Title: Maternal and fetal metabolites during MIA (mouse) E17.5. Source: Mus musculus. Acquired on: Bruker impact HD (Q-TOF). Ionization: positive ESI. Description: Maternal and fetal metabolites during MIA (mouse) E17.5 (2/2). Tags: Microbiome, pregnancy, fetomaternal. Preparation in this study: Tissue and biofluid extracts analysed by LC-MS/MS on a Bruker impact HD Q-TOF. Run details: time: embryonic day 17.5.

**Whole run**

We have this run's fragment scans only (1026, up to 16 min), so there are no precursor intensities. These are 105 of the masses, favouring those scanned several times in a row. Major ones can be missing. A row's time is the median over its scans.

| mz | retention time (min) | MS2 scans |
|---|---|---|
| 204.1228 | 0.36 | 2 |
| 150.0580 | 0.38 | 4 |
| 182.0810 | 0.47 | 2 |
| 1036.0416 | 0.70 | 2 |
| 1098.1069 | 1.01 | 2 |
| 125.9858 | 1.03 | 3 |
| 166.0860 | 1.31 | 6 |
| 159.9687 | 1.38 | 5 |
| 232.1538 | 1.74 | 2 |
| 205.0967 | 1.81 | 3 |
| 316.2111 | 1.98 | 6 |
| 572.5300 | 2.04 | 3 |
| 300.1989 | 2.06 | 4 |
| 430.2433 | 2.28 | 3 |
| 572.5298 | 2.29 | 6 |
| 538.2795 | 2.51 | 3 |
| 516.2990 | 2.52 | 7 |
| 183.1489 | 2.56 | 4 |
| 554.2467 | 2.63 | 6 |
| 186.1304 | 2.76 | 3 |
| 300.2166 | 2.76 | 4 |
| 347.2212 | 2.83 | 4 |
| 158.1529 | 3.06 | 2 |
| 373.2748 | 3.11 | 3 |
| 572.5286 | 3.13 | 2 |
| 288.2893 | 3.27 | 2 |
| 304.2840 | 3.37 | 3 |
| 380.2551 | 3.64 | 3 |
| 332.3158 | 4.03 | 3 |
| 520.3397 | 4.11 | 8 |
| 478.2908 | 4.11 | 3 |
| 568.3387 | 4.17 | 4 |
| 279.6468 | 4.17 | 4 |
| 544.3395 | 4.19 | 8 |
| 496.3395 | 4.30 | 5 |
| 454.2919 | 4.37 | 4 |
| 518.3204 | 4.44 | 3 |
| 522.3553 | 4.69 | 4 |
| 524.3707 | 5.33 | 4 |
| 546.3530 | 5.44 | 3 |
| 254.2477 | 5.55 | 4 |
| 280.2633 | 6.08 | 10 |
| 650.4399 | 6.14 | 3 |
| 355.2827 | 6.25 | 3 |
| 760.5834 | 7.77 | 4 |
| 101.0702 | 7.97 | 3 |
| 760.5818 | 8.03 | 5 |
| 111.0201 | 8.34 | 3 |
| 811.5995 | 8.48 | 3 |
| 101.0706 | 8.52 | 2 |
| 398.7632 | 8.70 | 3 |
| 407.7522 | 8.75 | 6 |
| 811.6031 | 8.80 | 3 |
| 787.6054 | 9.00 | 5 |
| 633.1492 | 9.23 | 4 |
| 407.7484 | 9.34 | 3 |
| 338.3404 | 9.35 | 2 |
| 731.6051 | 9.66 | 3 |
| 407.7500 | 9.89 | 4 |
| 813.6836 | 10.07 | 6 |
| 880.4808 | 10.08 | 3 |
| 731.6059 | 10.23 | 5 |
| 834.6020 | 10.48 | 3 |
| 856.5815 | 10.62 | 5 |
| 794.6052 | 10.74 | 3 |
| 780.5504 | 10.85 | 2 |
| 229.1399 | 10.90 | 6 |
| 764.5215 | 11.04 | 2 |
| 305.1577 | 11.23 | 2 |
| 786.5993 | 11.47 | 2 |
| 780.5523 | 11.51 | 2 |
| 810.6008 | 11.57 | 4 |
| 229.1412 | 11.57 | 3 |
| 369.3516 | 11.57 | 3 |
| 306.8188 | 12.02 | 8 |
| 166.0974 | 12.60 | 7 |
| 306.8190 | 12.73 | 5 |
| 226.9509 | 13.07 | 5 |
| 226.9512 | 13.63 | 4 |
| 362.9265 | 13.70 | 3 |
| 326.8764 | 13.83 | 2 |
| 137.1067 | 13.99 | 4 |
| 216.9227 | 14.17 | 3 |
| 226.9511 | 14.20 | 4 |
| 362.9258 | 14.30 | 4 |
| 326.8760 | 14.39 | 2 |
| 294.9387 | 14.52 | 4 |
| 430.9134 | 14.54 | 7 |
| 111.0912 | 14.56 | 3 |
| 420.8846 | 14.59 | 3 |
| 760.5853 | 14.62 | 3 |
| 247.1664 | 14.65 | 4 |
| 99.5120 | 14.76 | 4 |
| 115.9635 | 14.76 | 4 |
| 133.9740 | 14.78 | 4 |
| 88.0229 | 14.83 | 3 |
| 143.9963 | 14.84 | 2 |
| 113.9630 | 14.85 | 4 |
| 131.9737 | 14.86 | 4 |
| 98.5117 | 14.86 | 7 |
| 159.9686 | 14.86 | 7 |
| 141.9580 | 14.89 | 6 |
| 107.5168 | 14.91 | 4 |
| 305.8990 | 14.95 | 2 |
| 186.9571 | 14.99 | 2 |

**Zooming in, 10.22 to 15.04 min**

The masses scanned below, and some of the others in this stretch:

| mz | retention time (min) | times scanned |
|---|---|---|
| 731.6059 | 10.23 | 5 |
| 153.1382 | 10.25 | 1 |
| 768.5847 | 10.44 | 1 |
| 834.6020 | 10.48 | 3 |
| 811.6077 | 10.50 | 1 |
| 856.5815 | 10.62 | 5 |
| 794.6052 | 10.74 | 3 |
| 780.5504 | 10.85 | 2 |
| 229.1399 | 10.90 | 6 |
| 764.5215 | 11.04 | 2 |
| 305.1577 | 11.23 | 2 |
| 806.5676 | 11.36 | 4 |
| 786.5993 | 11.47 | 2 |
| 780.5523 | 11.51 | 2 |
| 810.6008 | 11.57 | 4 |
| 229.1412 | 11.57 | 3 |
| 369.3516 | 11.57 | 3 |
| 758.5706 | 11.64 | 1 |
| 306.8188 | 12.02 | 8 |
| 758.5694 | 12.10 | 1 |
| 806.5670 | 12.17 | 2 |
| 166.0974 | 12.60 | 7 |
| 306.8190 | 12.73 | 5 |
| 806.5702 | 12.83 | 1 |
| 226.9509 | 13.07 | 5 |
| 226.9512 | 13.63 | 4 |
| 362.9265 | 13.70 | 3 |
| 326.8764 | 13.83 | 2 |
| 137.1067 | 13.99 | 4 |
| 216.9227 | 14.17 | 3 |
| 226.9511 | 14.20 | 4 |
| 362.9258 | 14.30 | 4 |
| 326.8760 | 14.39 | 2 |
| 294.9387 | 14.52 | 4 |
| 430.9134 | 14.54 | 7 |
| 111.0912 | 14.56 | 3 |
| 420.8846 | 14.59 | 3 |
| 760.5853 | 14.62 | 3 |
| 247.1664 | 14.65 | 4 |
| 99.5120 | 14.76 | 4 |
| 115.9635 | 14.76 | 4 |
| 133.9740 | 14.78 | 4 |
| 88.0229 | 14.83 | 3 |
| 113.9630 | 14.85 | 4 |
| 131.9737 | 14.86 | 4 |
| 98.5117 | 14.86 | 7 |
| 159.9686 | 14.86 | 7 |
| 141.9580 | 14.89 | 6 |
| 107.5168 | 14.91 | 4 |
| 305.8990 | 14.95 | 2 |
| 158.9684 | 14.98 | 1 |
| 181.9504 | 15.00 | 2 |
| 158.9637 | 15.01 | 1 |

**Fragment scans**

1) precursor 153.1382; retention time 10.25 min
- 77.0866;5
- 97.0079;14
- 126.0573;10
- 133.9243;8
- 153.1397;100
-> Best ion formula, uncertain: C9H17N2+. A better scan would help confirm this.

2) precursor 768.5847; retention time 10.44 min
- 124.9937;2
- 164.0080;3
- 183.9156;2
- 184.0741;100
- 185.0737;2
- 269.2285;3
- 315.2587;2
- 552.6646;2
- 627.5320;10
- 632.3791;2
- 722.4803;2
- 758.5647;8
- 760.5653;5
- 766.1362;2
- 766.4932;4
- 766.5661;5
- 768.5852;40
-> Likely the lipid PC O-36:4 (C44H82NO7P, [M+H]+). A better scan would help confirm this. Estimated probability 0.86.
Fragment ions:
768.5852 = precursor
627.5320 = C41H71O4+

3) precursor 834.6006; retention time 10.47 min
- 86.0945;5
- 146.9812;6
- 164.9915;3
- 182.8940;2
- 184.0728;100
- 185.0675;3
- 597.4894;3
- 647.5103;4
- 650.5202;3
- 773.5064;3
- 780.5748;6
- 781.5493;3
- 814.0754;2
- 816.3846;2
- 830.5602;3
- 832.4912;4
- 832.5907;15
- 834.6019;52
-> Likely formula C48H84NO8P ([M+H]+, ion C48H85NO8P+). Estimated probability 0.83. Likely class: Glycerophospholipids.
Fragment ions:
834.6019 = precursor
184.0728 = C5H15NO4P+

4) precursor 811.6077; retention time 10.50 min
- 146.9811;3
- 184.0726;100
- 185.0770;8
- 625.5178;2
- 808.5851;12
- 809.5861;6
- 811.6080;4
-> Likely the lipid PC 38:4 (C46H84NO8P, [M+H]+). The selected precursor is its M+1 isotope peak. Estimated probability 0.73.

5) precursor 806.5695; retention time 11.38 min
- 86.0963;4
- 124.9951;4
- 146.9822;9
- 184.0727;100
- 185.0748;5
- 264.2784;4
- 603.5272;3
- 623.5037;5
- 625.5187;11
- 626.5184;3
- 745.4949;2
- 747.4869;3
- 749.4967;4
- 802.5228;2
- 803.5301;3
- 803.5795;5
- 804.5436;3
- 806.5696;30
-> Likely formula C46H80NO8P ([M+H]+, ion C46H81NO8P+). Estimated probability 0.91.
Fragment ions:
806.5696 = precursor
184.0727 = C5H15NO4P+
86.0963 = C5H12N+

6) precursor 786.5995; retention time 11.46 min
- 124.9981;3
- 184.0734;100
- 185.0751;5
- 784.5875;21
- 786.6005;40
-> Lipid: PC 36:2 (C44H84NO8P, [M+H]+).
Fragment ions:
786.6005 = precursor
184.0734 = C5H15NO4P+

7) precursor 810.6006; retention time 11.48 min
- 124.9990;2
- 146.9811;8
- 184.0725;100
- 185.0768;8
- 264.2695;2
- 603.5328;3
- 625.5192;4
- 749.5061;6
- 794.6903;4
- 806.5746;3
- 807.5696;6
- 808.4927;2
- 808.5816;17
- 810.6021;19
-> Likely formula C46H84NO8P ([M+H]+, ion C46H85NO8P+). Estimated probability 0.94. Likely class: Glycerophospholipids.
Fragment ions:
810.6021 = precursor
184.0725 = C5H15NO4P+

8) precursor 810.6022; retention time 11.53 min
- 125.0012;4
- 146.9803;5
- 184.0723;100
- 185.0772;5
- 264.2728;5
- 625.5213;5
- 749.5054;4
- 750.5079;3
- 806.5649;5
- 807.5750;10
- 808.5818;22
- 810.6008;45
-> Likely formula C46H84NO8P ([M+H]+, ion C46H85NO8P+). Estimated probability 0.93. Likely class: Glycerophospholipids.
Fragment ions:
810.6008 = precursor
184.0723 = C5H15NO4P+

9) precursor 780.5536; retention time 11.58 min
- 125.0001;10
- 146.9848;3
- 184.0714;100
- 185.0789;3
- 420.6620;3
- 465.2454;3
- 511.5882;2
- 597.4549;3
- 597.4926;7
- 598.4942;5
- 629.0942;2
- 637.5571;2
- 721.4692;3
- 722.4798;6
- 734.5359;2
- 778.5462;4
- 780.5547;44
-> The ion is C42H80NNaO8P+. Estimated probability 0.93. Likely class: Glycerophospholipids. This ion alone may not settle the call.

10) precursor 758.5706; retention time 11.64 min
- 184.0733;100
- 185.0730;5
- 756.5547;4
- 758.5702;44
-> Fragments are those of a phosphatidylcholine. Mass fits PC 34:2, C42H80NO8P, as [M+H]+.
Fragment ions:
758.5702 = precursor
184.0733 = C5H15NO4P+

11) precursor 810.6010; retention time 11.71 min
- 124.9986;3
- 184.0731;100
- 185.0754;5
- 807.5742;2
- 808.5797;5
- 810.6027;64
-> Lipid: PC 38:4 (C46H84NO8P, [M+H]+).
Fragment ions:
810.6027 = precursor
184.0731 = C5H15NO4P+

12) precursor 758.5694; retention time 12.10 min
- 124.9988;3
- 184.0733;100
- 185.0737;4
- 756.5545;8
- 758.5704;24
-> Fragments are those of a phosphatidylcholine. Mass fits PC 34:2, C42H80NO8P, as [M+H]+.
Fragment ions:
758.5704 = precursor
184.0733 = C5H15NO4P+

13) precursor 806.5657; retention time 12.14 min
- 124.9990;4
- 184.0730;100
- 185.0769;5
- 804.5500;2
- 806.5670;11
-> PC 38:6, C46H80NO8P, [M+H]+; phosphatidylcholine by its class-specific fragments.
Fragment ions:
806.5670 = precursor
184.0730 = C5H15NO4P+
124.9990 = C2H6O4P+

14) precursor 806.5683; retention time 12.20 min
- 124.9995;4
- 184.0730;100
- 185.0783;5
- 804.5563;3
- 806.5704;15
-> Fragments are those of a phosphatidylcholine. Mass fits PC 38:6, C46H80NO8P, as [M+H]+.
Fragment ions:
806.5704 = precursor
184.0730 = C5H15NO4P+
124.9995 = C2H6O4P+

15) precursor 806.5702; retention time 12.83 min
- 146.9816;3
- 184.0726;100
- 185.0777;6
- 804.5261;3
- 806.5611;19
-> Likely formula C46H80NO8P ([M+H]+, ion C46H81NO8P+). Estimated probability 0.90. Likely class: Glycerophospholipids.
Fragment ions:
806.5611 = precursor
184.0726 = C5H15NO4P+

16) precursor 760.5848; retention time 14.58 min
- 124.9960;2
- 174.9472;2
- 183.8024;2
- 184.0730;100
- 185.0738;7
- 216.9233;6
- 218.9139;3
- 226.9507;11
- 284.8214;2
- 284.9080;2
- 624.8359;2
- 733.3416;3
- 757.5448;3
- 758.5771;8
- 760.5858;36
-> phosphatidylcholine; PC 34:1; C42H82NO8P; [M+H]+.
Fragment ions:
760.5858 = precursor
184.0730 = C5H15NO4P+

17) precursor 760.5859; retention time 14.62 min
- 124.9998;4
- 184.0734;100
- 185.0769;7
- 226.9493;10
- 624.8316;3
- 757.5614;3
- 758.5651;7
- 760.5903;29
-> PC 34:1, C42H82NO8P, [M+H]+; phosphatidylcholine by its class-specific fragments.
Fragment ions:
760.5903 = precursor
184.0734 = C5H15NO4P+

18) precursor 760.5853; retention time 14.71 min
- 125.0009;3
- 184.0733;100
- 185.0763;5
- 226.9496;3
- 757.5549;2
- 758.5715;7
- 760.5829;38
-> [M+H]+ of PC 34:1, C42H82NO8P (rule-based lipid annotation).
Fragment ions:
760.5829 = precursor
184.0733 = C5H15NO4P+

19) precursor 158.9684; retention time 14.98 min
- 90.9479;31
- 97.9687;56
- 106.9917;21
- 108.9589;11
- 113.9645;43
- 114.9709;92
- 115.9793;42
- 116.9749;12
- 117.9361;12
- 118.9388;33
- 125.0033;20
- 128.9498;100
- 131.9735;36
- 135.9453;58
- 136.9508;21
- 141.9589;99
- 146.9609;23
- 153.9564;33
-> Reads as inorganic or metal-containing ion. Estimated probability 0.80.

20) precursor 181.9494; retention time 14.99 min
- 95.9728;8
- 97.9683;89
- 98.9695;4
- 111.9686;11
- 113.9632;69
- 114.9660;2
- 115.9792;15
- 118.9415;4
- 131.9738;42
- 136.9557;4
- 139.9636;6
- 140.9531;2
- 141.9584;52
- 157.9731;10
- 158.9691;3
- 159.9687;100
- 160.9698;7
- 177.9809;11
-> Reads as inorganic or metal-containing ion. Estimated probability 0.80.

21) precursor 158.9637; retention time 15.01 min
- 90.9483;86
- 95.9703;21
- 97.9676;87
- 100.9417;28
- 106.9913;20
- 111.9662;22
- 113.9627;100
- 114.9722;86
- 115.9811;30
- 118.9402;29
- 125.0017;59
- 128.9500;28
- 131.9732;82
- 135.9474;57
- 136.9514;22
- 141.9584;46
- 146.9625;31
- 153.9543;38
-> Reads as salt cluster ion. Estimated probability 0.80.

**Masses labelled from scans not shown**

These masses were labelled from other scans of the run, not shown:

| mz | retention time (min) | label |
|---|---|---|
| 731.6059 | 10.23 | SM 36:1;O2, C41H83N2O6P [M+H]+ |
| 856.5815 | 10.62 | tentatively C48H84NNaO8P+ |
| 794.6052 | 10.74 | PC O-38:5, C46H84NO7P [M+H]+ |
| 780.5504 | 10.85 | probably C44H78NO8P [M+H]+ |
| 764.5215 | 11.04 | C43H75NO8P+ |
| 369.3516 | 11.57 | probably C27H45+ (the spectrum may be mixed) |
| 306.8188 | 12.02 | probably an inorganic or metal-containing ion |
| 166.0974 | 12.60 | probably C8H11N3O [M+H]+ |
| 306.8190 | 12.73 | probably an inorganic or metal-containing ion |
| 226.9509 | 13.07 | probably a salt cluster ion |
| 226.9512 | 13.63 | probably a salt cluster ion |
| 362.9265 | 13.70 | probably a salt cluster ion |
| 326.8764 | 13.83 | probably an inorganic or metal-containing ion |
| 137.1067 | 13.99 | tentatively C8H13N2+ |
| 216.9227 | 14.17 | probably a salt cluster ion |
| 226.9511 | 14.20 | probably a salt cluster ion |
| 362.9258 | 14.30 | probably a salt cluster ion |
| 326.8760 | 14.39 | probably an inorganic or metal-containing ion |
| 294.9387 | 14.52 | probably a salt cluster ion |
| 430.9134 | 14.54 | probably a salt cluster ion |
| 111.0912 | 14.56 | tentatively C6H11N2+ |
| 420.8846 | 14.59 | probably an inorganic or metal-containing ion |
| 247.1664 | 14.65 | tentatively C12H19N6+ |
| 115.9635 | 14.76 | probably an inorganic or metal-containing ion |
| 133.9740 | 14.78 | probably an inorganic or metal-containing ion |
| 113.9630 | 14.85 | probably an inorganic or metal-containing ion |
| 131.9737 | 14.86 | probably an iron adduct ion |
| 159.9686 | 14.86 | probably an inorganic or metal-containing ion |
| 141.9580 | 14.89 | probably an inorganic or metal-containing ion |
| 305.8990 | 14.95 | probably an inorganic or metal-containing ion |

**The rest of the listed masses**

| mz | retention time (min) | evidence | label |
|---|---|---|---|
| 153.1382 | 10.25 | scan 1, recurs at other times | tentatively C9H17N2+ (perhaps background, or a peak's tail) |
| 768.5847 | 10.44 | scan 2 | likely PC O-36:4, C44H82NO7P [M+H]+ |
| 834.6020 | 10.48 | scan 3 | probably C48H84NO8P [M+H]+ |
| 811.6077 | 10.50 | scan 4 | perhaps an isotope peak of C46H85NO8P+ |
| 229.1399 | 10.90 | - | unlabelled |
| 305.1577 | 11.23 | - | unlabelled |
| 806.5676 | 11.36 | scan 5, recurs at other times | probably C46H80NO8P [M+H]+ (perhaps background, or a peak's tail) |
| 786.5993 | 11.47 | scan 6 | PC 36:2, C44H84NO8P [M+H]+ |
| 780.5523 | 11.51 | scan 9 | probably C42H80NNaO8P+ |
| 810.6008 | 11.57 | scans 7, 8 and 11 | PC 38:4, C46H84NO8P [M+H]+ |
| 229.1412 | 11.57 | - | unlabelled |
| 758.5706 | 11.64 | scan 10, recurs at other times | PC 34:2, C42H80NO8P [M+H]+ (perhaps background, or a peak's tail) |
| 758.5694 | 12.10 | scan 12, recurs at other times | PC 34:2, C42H80NO8P [M+H]+ (perhaps background, or a peak's tail) |
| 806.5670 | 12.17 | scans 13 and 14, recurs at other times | PC 38:6, C46H80NO8P [M+H]+ (perhaps background, or a peak's tail) |
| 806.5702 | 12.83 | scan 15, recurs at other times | probably C46H80NO8P [M+H]+ (perhaps background, or a peak's tail) |
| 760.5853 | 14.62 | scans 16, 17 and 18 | PC 34:1, C42H82NO8P [M+H]+ |
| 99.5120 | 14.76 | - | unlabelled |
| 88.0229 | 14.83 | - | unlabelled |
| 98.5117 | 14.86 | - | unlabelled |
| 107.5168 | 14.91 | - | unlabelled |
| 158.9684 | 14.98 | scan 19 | probably an inorganic or metal-containing ion |
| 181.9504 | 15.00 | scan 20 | probably an inorganic or metal-containing ion |
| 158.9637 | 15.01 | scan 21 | probably a salt cluster ion |